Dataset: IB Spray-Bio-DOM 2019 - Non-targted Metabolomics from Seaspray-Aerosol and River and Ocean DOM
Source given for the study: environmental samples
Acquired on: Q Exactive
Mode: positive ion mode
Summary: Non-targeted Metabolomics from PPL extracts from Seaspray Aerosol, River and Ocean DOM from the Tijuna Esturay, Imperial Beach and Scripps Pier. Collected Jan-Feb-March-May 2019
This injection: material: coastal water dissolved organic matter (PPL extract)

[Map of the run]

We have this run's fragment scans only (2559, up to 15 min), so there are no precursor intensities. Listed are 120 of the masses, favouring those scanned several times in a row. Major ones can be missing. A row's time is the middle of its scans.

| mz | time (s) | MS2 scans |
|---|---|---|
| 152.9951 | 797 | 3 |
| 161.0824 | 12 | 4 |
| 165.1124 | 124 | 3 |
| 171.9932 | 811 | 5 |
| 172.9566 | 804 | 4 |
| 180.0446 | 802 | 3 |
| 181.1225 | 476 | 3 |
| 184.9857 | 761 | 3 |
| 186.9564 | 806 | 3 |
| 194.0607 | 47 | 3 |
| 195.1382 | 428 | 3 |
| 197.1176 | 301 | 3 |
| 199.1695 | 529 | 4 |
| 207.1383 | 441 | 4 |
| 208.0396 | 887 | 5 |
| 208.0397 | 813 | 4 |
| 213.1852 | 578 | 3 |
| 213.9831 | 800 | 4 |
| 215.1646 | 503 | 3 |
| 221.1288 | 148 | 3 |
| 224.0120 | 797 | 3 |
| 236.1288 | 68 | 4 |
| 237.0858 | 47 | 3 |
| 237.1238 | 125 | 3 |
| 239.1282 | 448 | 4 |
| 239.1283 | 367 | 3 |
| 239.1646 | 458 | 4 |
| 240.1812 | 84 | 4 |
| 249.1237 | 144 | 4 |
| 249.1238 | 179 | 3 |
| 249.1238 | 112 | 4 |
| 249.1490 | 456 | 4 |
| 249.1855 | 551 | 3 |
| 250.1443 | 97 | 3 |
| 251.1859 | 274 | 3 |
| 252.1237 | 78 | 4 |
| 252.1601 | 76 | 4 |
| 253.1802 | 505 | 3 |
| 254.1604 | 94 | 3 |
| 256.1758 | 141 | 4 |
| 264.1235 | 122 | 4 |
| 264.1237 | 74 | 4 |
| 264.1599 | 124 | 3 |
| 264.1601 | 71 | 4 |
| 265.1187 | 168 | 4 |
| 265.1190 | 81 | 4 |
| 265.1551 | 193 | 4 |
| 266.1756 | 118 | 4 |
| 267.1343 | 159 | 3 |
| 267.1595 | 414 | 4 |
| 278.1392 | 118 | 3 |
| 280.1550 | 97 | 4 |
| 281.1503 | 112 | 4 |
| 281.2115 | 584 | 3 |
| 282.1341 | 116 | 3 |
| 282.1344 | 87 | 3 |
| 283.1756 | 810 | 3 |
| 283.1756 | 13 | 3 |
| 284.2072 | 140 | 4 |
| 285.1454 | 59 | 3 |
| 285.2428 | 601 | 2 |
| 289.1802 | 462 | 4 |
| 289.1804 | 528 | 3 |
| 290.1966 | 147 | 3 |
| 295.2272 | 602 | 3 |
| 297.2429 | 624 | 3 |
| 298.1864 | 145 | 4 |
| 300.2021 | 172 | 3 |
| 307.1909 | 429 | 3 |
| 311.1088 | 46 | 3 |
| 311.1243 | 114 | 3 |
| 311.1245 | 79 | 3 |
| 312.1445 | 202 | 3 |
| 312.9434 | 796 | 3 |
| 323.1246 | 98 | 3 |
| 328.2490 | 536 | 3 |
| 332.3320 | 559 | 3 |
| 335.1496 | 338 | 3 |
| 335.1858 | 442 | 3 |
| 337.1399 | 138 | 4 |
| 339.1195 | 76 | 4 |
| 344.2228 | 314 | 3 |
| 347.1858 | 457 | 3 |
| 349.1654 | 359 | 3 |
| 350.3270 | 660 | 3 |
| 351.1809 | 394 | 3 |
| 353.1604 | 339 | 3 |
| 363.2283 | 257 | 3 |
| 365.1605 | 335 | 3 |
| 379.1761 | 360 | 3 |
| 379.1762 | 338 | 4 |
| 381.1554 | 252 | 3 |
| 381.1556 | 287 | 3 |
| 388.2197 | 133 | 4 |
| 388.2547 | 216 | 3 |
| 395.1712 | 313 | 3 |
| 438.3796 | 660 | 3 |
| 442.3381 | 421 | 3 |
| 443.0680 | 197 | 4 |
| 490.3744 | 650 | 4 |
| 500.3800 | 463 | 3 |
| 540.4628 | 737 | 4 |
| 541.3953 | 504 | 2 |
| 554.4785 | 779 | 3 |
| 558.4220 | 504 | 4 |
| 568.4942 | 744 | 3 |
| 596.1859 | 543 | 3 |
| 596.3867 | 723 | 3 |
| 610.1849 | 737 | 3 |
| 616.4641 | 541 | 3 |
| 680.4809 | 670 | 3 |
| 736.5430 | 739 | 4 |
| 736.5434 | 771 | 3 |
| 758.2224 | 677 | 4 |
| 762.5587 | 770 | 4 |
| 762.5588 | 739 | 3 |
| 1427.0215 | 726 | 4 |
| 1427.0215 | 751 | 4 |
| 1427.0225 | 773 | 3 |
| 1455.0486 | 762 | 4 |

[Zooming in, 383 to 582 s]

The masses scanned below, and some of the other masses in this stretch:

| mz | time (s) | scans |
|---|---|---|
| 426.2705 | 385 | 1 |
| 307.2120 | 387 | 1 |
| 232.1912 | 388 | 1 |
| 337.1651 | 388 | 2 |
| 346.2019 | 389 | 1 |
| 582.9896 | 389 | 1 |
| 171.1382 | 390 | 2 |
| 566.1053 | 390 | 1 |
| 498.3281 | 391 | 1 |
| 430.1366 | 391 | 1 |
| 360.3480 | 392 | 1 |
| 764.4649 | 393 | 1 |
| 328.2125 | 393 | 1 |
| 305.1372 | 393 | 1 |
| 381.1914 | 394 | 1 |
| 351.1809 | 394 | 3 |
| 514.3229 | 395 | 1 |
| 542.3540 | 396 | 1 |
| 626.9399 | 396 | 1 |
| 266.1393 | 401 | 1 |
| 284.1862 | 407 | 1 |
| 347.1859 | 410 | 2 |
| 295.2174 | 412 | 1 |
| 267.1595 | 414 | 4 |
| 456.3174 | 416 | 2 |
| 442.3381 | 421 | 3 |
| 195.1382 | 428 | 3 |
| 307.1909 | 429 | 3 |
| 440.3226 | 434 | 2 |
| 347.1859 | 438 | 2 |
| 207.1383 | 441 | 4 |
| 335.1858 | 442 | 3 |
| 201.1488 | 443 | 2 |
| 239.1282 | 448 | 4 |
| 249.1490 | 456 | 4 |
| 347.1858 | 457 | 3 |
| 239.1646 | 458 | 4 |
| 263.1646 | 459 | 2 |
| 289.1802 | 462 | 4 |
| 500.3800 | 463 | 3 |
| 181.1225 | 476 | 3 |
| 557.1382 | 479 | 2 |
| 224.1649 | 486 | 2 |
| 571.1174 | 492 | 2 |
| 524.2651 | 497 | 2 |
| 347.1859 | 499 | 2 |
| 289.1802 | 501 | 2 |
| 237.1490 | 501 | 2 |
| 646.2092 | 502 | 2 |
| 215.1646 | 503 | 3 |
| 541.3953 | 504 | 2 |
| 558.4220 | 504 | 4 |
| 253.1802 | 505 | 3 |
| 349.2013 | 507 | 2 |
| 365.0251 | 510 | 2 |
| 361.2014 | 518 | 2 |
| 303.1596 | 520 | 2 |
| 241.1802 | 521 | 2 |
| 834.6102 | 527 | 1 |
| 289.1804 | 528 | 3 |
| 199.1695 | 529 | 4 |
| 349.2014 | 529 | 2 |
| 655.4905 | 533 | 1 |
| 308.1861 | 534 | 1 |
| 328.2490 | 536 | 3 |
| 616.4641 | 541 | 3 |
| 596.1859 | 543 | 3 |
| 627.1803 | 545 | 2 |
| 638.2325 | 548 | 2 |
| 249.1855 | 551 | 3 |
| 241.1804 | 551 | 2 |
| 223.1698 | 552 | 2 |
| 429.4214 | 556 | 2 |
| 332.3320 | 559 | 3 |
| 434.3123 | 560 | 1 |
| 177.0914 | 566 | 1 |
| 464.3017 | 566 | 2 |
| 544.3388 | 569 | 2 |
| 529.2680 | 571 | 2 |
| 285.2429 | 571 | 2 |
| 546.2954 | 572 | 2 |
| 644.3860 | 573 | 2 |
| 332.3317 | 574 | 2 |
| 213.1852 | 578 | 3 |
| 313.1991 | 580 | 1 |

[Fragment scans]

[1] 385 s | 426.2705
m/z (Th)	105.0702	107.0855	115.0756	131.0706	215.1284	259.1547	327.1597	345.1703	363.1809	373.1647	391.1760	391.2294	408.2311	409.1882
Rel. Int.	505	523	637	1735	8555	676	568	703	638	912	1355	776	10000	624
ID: Best ion formula, uncertain: C19H40NO9+. This scan alone may not settle the call.

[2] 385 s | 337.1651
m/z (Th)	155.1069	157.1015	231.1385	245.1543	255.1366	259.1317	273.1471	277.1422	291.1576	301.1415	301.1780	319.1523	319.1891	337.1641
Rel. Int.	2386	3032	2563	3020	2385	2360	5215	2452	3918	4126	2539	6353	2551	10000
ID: Likely formula C18H24O6 ([M+H]+, ion C18H25O6+). Confidence 0.96.
Peak formulas, by exact mass: 337.1641 = precursor | 245.1543 = C16H21O2+ (loss of C2H4O4) | 231.1385 = C15H19O2+ (loss of C3H6O4) | 157.1015 = C12H13+ (loss of C6H12O6) | 155.1069 = C9H15O2+ (loss of C9H10O4)

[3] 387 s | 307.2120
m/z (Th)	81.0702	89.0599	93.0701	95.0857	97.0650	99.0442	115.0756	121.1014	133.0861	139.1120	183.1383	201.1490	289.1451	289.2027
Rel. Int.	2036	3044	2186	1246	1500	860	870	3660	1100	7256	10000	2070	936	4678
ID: Likely formula C15H30O6 ([M+H]+, ion C15H31O6+). Confidence 0.99.
Peak formulas, by exact mass: 201.1490 = C11H21O3+ (loss of C4H10O3) | 139.1120 = C9H15O+ | 133.0861 = C6H13O3+ (loss of C9H18O3) | 121.1014 = C9H13+ | 115.0756 = C6H11O2+ (loss of C9H20O4) | 99.0442 = C5H7O2+ | 97.0650 = C6H9O+ | 95.0857 = C7H11+ | 93.0701 = C7H9+ | 89.0599 = C4H9O2+ | 81.0702 = C6H9+

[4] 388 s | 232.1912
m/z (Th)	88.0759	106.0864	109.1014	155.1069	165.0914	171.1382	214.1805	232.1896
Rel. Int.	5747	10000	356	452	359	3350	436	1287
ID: Tentatively N,N-bis(2-hydroxyethyl)octanamide, CCCCCCCC(=O)N(CCO)CCO (C12H25NO3, [M+H]+). Confidence 0.61.
Possible structures for C12H25NO3 [M+H]+ (probability): N,N-bis(2-hydroxyethyl)octanamide, CCCCCCCC(=O)N(CCO)CCO (0.61) | none of these (0.39)
Peak formulas, by exact mass: 232.1896 = precursor | 214.1805 = C12H24NO2+ (loss of H2O) | 171.1382 = C10H19O2+ (loss of C2H7NO) | 155.1069 = C9H15O2+ | 106.0864 = C4H12NO2+ (loss of C8H14O) | 88.0759 = C4H10NO+ (loss of C8H16O2)

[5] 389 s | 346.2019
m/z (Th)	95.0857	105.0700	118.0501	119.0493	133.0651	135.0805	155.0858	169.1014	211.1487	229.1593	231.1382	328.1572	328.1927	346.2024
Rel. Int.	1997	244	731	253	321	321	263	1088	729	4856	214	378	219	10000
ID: Ion formula C20H28NO4+; adduct and structure open. Confidence 1.00.
Peak formulas, by exact mass: 346.2024 = precursor | 231.1382 = C15H19O2+ (loss of C5H9NO2) | 229.1593 = C16H21O+ (loss of C4H7NO3) | 211.1487 = C16H19+ (loss of C4H9NO4) | 169.1014 = C13H13+ (loss of C7H15NO4) | 155.0858 = C12H11+ (loss of C8H17NO4) | 135.0805 = C9H11O+ | 133.0651 = C9H9O+ | 119.0493 = C8H7O+ | 118.0501 = C4H8NO3+ | 105.0700 = C8H9+ | 95.0857 = C7H11+

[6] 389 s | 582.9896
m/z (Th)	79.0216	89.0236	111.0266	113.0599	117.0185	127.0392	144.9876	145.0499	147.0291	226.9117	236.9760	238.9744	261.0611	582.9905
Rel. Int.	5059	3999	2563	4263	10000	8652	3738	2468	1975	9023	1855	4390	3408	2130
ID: Small ions: 147.0291 C5H7O5+, 145.0499 C6H9O4+, 127.0392 C6H7O3+, 117.0185 C4H5O4+, 113.0599 C6H9O2+, 89.0236 C3H5O3+.

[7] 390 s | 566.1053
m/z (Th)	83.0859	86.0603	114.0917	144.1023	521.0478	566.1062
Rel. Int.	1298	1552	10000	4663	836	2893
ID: Small ions: 144.1023 C7H14NO2+, 114.0917 C6H12NO+, 86.0603 C4H8NO+, 83.0859 C6H11+.

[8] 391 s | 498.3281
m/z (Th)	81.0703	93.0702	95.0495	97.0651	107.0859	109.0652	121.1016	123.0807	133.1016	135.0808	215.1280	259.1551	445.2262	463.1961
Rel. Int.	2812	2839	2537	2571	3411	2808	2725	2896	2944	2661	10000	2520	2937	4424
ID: Likely formula C23H44O10 ([M+NH4]+, ion C23H48NO10+). This scan alone may not settle the call. Confidence 0.71.
Peak formulas, by exact mass: 259.1551 = C13H23O5+ | 215.1280 = C11H19O4+ | 135.0808 = C9H11O+ | 133.1016 = C10H13+ | 123.0807 = C8H11O+ | 121.1016 = C9H13+ | 109.0652 = C7H9O+ | 107.0859 = C8H11+ | 97.0651 = C6H9O+ | 95.0495 = C6H7O+ | 93.0702 = C7H9+ | 81.0703 = C6H9+

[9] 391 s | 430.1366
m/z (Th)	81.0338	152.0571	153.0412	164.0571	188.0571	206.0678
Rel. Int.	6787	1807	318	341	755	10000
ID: Small ions: 81.0338 C5H5O+.

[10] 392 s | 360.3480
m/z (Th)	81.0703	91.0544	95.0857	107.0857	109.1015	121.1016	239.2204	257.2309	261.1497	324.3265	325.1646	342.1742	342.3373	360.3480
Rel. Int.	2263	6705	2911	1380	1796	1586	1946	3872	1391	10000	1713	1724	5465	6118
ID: Ion formula C21H46NO3+; adduct and structure open. Confidence 0.98.
Peak formulas, by exact mass: 360.3480 = precursor | 342.3373 = C21H44NO2+ (loss of H2O) | 324.3265 = C21H42NO+ (loss of 2 H2O) | 121.1016 = C9H13+ | 109.1015 = C8H13+ | 107.0857 = C8H11+ | 95.0857 = C7H11+ | 91.0544 = C7H7+ | 81.0703 = C6H9+

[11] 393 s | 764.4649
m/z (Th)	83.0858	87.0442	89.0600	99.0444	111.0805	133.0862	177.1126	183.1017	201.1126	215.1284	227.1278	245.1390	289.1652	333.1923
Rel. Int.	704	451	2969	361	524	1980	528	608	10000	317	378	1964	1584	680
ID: Likely formula C34H66O17 ([M+NH4]+, ion C34H70NO17+). Confidence 0.83.
Possible structures for C34H66O17 [M+NH4]+ (probability): O=C(O)CCCCCCC(=O)OCCOCCOCCOCCOCCOCCOCCOCCOCCOCCOCCOCCOCCO (in silico) (0.15) | none of these (0.85)
Peak formulas, by exact mass: 333.1923 = C16H29O7+ | 289.1652 = C14H25O6+ | 245.1390 = C12H21O5+ | 201.1126 = C10H17O4+ | 183.1017 = C10H15O3+ | 177.1126 = C8H17O4+ | 133.0862 = C6H13O3+ | 111.0805 = C7H11O+ | 89.0600 = C4H9O2+ | 87.0442 = C4H7O2+ | 83.0858 = C6H11+

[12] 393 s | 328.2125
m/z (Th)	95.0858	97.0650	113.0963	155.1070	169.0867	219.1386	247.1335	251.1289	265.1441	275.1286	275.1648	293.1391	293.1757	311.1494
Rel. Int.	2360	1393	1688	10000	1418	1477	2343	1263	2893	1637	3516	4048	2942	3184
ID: Likely formula C17H26O5 ([M+NH4]+, ion C17H30NO5+). Confidence 0.78.
Peak formulas, by exact mass: 293.1757 = C17H25O4+ (loss of H2O + NH3) | 275.1648 = C17H23O3+ (loss of 2 H2O + NH3) | 265.1441 = C15H21O4+ | 251.1289 = C14H19O4+ | 247.1335 = C15H19O3+ | 219.1386 = C14H19O2+ | 169.0867 = C9H13O3+ (loss of C8H17NO2) | 155.1070 = C9H15O2+ (loss of C8H15NO3) | 113.0963 = C7H13O+ | 97.0650 = C6H9O+ | 95.0858 = C7H11+

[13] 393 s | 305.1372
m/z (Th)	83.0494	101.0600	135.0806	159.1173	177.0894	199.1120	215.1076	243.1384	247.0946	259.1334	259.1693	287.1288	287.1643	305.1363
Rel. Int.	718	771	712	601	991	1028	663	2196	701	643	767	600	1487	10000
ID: Best ion formula, uncertain: C15H22NaO5+. Confidence 0.59.
Peak formulas, by exact mass: 305.1363 = precursor | 247.0946 = C12H16NaO4+ (loss of C3H6O) | 215.1076 = C14H15O2+ | 199.1120 = C14H15O+ | 177.0894 = C9H14NaO2+ (loss of C6H8O3) | 159.1173 = C12H15+ (loss of C3H7NaO5) | 135.0806 = C9H11O+ (loss of C6H11NaO4) | 101.0600 = C5H9O2+ | 83.0494 = C5H7O+

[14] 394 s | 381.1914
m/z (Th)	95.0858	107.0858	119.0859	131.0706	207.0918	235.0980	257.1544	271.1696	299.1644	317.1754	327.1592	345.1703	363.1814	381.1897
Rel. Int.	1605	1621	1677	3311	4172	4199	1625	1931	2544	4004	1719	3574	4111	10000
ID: Likely formula C20H28O7 ([M+H]+, ion C20H29O7+). This scan alone may not settle the call. Confidence 0.87.
Peak formulas, by exact mass: 381.1897 = precursor | 363.1814 = C20H27O6+ (loss of H2O) | 345.1703 = C20H25O5+ (loss of 2 H2O) | 327.1592 = C20H23O4+ (loss of 3 H2O) | 317.1754 = C19H25O4+ (loss of CH2O2 + H2O) | 299.1644 = C19H23O3+ | 271.1696 = C18H23O2+ (loss of C2H6O5) | 257.1544 = C17H21O2+ (loss of C3H8O5) | 131.0706 = C6H11O3+ | 119.0859 = C9H11+ | 107.0858 = C8H11+ | 95.0858 = C7H11+

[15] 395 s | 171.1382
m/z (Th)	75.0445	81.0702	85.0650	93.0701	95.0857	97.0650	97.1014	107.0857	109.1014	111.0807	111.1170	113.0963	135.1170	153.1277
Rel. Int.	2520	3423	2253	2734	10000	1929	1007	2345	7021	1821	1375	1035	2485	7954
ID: Likely formula C10H18O2 ([M+H]+, ion C10H19O2+). Confidence 0.97.
Possible structures for C10H18O2 [M+H]+ (probability): 3-propan-2-ylheptane-2,6-dione, CC(=O)CCC(C(C)=O)C(C)C (0.11) | delta-Decalactone, CCCCCC1CCCC(=O)O1 (0.08) | decane-2,9-dione, CC(=O)CCCCCCC(C)=O (0.04) | none of these (0.77)
Peak formulas, by exact mass: 153.1277 = C10H17O+ (loss of H2O) | 135.1170 = C10H15+ (loss of 2 H2O) | 113.0963 = C7H13O+ (loss of C3H6O) | 111.1170 = C8H15+ (loss of C2H4O2) | 111.0807 = C7H11O+ (loss of C3H8O) | 109.1014 = C8H13+ (loss of C2H6O2) | 107.0857 = C8H11+ | 97.1014 = C7H13+ (loss of C3H6O2) | 97.0650 = C6H9O+ (loss of C4H10O) | 95.0857 = C7H11+ (loss of C3H8O2) | 93.0701 = C7H9+ | 85.0650 = C5H9O+ (loss of C5H10O) | 81.0702 = C6H9+ (loss of C4H10O2) | 75.0445 = C3H7O2+ (loss of C7H12)

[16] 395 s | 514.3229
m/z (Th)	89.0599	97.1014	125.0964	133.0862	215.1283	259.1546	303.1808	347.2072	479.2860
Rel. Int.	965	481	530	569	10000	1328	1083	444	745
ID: Likely formula C23H44O11 ([M+NH4]+, ion C23H48NO11+). Confidence 0.88.
Possible structures for C23H44O11 [M+NH4]+ (probability): O=C(O)CCCCCCCC(=O)OCCOCCOCCOCCOCCOCCOCCO (in silico) (0.15) | O=C(CCCCCCCC(=O)OCCOCCOCCOCCO)OCCOCCOCCO (in silico) (0.07) | none of these (0.78)
Peak formulas, by exact mass: 479.2860 = C23H43O10+ (loss of H2O + NH3) | 259.1546 = C13H23O5+ | 215.1283 = C11H19O4+ | 133.0862 = C6H13O3+ | 125.0964 = C8H13O+ | 97.1014 = C7H13+ | 89.0599 = C4H9O2+

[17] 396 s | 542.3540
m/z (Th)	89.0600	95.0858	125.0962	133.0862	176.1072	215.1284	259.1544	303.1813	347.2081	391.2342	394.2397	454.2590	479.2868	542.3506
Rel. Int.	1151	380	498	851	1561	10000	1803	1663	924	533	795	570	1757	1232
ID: Likely formula C25H48O11 ([M+NH4]+, ion C25H52NO11+). Confidence 0.83.
Peak formulas, by exact mass: 542.3506 = precursor | 479.2868 = C23H43O10+ | 259.1544 = C13H23O5+ | 215.1284 = C11H19O4+ | 176.1072 = C11H14NO+ | 133.0862 = C6H13O3+ | 125.0962 = C8H13O+ | 89.0600 = C4H9O2+

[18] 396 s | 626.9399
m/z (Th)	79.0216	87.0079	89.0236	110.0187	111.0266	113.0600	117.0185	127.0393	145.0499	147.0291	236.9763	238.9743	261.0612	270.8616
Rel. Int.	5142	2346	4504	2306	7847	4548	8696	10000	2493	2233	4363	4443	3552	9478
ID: Small ions: 147.0291 C5H7O5+, 145.0499 C6H9O4+, 127.0393 C6H7O3+, 117.0185 C4H5O4+, 113.0600 C6H9O2+, 89.0236 C3H5O3+, 87.0079 C3H3O3+.

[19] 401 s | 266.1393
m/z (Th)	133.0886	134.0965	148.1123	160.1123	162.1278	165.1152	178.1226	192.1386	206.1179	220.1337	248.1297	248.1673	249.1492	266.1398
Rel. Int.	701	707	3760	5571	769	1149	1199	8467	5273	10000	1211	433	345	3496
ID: [M+H]+ of C14H19NO4; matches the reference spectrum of COCC(=O)N(c1c(C)cccc1C)C(C)C(=O)O.
Peak formulas, by exact mass: 266.1398 = precursor | 220.1337 = C13H18NO2+ (loss of CH2O2) | 206.1179 = C12H16NO2+ (loss of C2H4O2) | 192.1386 = C12H18NO+ (loss of C2H2O3) | 178.1226 = C11H16NO+ (loss of C3H4O3) | 165.1152 = C10H15NO+• | 162.1278 = C11H16N+ (loss of C3H4O4) | 160.1123 = C11H14N+ (loss of C3H6O4) | 148.1123 = C10H14N+ (loss of C4H6O4) | 134.0965 = C9H12N+ (loss of C5H8O4)

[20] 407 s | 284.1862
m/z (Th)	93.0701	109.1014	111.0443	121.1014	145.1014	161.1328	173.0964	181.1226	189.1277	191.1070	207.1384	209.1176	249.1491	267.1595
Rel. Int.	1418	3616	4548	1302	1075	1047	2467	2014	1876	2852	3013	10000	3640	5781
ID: Likely formula C15H22O4 ([M+NH4]+, ion C15H26NO4+). Confidence 1.00.
Peak formulas, by exact mass: 267.1595 = C15H23O4+ (loss of NH3) | 249.1491 = C15H21O3+ (loss of H2O + NH3) | 209.1176 = C12H17O3+ (loss of C3H9NO) | 207.1384 = C13H19O2+ (loss of C2H7NO2) | 191.1070 = C12H15O2+ | 189.1277 = C13H17O+ | 181.1226 = C11H17O2+ (loss of C4H9NO2) | 173.0964 = C12H13O+ | 161.1328 = C12H17+ (loss of C3H9NO4) | 145.1014 = C11H13+ | 121.1014 = C9H13+ (loss of C6H13NO4) | 111.0443 = C6H7O2+ (loss of C9H19NO2) | 109.1014 = C8H13+ (loss of C7H13NO4) | 93.0701 = C7H9+ (loss of C8H17NO4)

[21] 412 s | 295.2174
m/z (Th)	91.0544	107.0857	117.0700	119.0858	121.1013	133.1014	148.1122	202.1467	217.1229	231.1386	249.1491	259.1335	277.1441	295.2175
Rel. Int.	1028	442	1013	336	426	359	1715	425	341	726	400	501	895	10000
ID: Ion formula C20H27N2+; adduct and structure open. Confidence 0.99.
Peak formulas, by exact mass: 295.2175 = precursor | 202.1467 = C13H18N2+• | 148.1122 = C10H14N+ (loss of C10H13N) | 133.1014 = C10H13+ (loss of C10H14N2) | 121.1013 = C9H13+ (loss of C11H14N2) | 119.0858 = C9H11+ (loss of C11H16N2) | 117.0700 = C9H9+ (loss of C11H18N2) | 107.0857 = C8H11+ (loss of C12H16N2) | 91.0544 = C7H7+

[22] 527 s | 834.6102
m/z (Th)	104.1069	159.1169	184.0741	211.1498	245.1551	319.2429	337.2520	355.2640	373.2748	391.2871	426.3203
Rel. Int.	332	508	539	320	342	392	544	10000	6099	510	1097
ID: Ion formula C48H84NO10+; adduct and structure open. Confidence 0.95.
Peak formulas, by exact mass: 373.2748 = C24H37O3+ | 355.2640 = C24H35O2+ | 159.1169 = C12H15+

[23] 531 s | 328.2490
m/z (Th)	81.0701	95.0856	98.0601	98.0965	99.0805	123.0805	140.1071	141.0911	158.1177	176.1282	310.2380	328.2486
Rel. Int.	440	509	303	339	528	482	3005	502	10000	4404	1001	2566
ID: [M+H]+ of C18H33NO4; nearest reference CC(C)CC1NC(=O)CCCCCCCC(C)OC(=O)CC1O, or a close isomer.
Peak formulas, by exact mass: 328.2486 = precursor | 310.2380 = C18H32NO3+ (loss of H2O) | 176.1282 = C8H18NO3+ (loss of C10H16O) | 158.1177 = C8H16NO2+ (loss of C10H18O2) | 140.1071 = C8H14NO+ (loss of C10H20O3) | 123.0805 = C8H11O+

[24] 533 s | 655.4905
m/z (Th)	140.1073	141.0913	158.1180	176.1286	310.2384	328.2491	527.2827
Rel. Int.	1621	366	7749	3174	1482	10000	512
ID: Elutes with scan 23, and the two masses fit one molecule, C18H33NO4, as [M+H]+ there and [2M+H]+ here. So this ion is probably C36H67N2O8+.
Peak formulas, by exact mass: 328.2491 = C18H34NO4+ | 310.2384 = C18H32NO3+ | 176.1286 = C8H18NO3+ | 158.1180 = C8H16NO2+ | 140.1073 = C8H14NO+

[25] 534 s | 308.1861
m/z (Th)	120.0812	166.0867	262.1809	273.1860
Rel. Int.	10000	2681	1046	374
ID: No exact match. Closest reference: 3-hydroxytetradecanoyl phenylalanine, CCCCCCCCCCCC(O)CC(=O)NC(Cc1ccccc1)C(=O)O ([M+H]+ 392.2795), shifted by -84.0939 (-C6H12). Formula C17H25NO4, [M+H]+. Most simply C6H12 fewer (shorter chain), position undetermined. The link is tentative.
Peak formulas, by exact mass: 262.1809 = C16H24NO2+ (loss of CH2O2) | 166.0867 = C9H12NO2+ (loss of C8H14O2) | 120.0812 = C8H10N+ (loss of C9H16O4)

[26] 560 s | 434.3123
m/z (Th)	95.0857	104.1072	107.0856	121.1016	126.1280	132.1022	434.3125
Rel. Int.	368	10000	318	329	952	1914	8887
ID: Best ion formula, uncertain: C22H44NO7+. Confidence 0.80.
Peak formulas, by exact mass: 434.3125 = precursor | 132.1022 = C6H14NO2+ | 126.1280 = C8H16N+ | 104.1072 = C5H14NO+

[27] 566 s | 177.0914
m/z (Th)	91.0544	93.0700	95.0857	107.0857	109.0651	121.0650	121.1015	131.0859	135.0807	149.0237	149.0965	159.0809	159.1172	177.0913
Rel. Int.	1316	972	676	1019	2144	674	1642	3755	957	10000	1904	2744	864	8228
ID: Ion formula C11H13O2+; adduct and structure open. Confidence 1.00.
Peak formulas, by exact mass: 177.0913 = precursor | 159.0809 = C11H11O+ (loss of H2O) | 149.0965 = C10H13O+ (loss of CO) | 135.0807 = C9H11O+ (loss of C2H2O) | 131.0859 = C10H11+ (loss of CH2O2) | 121.1015 = C9H13+ (loss of C2O2) | 121.0650 = C8H9O+ (loss of C3H4O) | 109.0651 = C7H9O+ (loss of C4H4O) | 107.0857 = C8H11+ (loss of C3H2O2) | 95.0857 = C7H11+ (loss of C4H2O2) | 93.0700 = C7H9+ (loss of C4H4O2) | 91.0544 = C7H7+ (loss of C4H6O2)

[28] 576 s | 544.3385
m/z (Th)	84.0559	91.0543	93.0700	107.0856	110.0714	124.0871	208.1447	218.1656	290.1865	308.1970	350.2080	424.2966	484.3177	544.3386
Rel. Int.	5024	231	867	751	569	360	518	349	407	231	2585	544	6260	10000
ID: Likely formula C30H45N3O6 ([M+H]+, ion C30H46N3O6+). Confidence 0.85.
Peak formulas, by exact mass: 544.3386 = precursor | 484.3177 = C28H42N3O4+ (loss of C2H4O2) | 424.2966 = C26H38N3O2+ (loss of C4H8O4) | 350.2080 = C18H28N3O4+ (loss of C12H18O2) | 290.1865 = C16H24N3O2+ | 218.1656 = C13H20N3+ | 208.1447 = C11H18N3O+ | 124.0871 = C6H10N3+ | 110.0714 = C5H8N3+ | 107.0856 = C8H11+ | 93.0700 = C7H9+ | 84.0559 = C3H6N3+

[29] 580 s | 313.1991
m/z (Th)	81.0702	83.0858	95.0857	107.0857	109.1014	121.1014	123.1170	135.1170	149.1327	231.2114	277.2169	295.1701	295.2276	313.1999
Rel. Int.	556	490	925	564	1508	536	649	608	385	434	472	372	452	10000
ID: Small ions: 149.1327 C11H17+, 135.1170 C10H15+, 123.1170 C9H15+, 121.1014 C9H13+, 109.1014 C8H13+, 107.0857 C8H11+, 95.0857 C7H11+, 83.0858 C6H11+, 81.0702 C6H9+. Candidate ion formulas, none certain: C15H30NaO5+, score 0.09.

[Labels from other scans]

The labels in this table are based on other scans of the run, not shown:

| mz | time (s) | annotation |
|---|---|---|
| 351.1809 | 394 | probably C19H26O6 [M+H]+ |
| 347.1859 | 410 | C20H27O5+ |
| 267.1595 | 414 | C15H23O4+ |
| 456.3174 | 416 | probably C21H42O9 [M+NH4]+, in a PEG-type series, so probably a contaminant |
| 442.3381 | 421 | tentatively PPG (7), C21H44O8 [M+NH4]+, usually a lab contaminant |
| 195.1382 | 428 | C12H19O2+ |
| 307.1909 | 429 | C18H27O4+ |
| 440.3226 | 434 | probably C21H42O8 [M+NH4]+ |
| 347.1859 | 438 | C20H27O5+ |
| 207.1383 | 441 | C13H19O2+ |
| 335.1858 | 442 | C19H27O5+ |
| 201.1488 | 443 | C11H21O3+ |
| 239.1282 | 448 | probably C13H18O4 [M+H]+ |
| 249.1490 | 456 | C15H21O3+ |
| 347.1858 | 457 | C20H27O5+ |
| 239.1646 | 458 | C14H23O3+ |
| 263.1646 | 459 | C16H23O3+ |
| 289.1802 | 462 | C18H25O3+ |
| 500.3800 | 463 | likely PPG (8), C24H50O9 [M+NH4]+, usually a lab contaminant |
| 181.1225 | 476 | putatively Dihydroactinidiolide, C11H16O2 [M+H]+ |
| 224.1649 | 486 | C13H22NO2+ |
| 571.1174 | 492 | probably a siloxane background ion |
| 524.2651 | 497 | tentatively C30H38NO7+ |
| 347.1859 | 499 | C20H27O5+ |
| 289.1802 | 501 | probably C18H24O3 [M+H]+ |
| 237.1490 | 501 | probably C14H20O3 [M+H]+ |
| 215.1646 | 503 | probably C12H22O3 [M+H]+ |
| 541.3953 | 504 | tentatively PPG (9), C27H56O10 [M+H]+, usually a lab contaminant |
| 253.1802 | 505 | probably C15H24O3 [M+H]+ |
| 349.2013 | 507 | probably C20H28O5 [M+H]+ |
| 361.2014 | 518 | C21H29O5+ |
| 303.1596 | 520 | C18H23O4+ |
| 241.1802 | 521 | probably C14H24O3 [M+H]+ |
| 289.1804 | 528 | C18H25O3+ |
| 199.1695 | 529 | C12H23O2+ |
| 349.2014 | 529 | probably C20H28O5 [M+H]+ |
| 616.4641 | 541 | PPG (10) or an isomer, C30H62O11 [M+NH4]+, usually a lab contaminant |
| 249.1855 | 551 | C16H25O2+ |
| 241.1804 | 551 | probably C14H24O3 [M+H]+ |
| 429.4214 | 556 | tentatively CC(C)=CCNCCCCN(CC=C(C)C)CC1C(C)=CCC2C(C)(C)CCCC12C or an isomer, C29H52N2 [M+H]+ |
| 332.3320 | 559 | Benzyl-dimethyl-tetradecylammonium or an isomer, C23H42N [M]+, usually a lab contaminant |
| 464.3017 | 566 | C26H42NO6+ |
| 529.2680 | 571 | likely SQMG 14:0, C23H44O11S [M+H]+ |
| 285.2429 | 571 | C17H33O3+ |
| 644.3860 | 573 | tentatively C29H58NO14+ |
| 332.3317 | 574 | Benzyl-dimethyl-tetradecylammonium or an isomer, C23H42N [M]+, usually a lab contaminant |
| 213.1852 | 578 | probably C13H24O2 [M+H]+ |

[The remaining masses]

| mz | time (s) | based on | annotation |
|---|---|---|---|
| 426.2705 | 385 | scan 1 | tentatively C19H40NO9+ |
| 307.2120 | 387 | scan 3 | probably C15H30O6 [M+H]+ |
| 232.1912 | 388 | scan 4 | tentatively N,N-bis(2-hydroxyethyl)octanamide, C12H25NO3 [M+H]+, usually a lab contaminant |
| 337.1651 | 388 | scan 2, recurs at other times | probably C18H24O6 [M+H]+ (perhaps background, or a peak's tail) |
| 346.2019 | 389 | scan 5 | C20H28NO4+ |
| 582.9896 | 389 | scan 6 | unknown |
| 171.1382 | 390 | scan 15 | probably C10H18O2 [M+H]+ |
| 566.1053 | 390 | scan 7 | unknown |
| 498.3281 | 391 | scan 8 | probably C23H44O10 [M+NH4]+ |
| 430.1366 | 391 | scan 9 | unknown |
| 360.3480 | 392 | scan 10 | C21H46NO3+ |
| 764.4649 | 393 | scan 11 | probably C34H66O17 [M+NH4]+, in a PEG-type series, so probably a contaminant |
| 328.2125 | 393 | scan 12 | probably C17H26O5 [M+NH4]+ |
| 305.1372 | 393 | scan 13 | tentatively C15H22NaO5+ |
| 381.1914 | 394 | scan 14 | probably C20H28O7 [M+H]+ |
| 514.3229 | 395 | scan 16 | probably C23H44O11 [M+NH4]+, in a PEG-type series, so probably a contaminant |
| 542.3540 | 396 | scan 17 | probably C25H48O11 [M+NH4]+ |
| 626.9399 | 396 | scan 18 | unknown |
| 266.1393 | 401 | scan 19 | putatively COCC(=O)N(c1c(C)cccc1C)C(C)C(=O)O, C14H19NO4 [M+H]+ |
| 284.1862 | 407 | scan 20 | probably C15H22O4 [M+NH4]+ |
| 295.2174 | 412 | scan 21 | C20H27N2+ |
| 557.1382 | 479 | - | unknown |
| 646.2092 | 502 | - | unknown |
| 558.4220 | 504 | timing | probably [M+NH4]+ of the molecule that gives 541.3953 (tentatively PPG (9)), usually a lab contaminant |
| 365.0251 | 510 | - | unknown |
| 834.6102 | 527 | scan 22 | C48H84NO10+ |
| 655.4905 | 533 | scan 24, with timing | probably [2M+H]+ of the molecule that gives 328.2490 (tentatively CC(C)CC1NC(=O)CCCCCCCC(C)OC(=O)CC1O or an isomer) |
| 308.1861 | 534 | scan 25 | probably C17H25NO4 [M+H]+ |
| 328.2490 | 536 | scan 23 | tentatively CC(C)CC1NC(=O)CCCCCCCC(C)OC(=O)CC1O or an isomer, C18H33NO4 [M+H]+ |
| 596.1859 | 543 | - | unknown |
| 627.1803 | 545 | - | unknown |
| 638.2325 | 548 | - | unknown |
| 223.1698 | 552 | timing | probably [M+H-H2O]+ of the molecule that gives 241.1804 (C14H24O3) |
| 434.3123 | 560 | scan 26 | tentatively C22H44NO7+ |
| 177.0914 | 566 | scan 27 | C11H13O2+ |
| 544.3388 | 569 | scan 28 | probably C30H45N3O6 [M+H]+ |
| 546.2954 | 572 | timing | probably [M+NH4]+ of the molecule that gives 529.2680 (likely SQMG 14:0) |
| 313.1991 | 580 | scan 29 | unknown |

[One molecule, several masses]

- At 504 s, 2 masses probably come from one molecule, tentatively PPG (9) (C27H56O10), usually a lab contaminant: 541.3953 [M+H]+ and 558.4220 [M+NH4]+.
- At 536 s, 2 masses probably come from one molecule, tentatively CC(C)CC1NC(=O)CCCCCCCC(C)OC(=O)CC1O or an isomer (C18H33NO4): 328.2490 [M+H]+ and 655.4905 [2M+H]+.
- At 551 s, 2 masses probably come from one molecule, C14H24O3: 241.1804 [M+H]+ and 223.1698 [M+H-H2O]+.
- At 571 s, 2 masses probably come from one molecule, likely SQMG 14:0 (C23H44O11S): 529.2680 [M+H]+ and 546.2954 [M+NH4]+.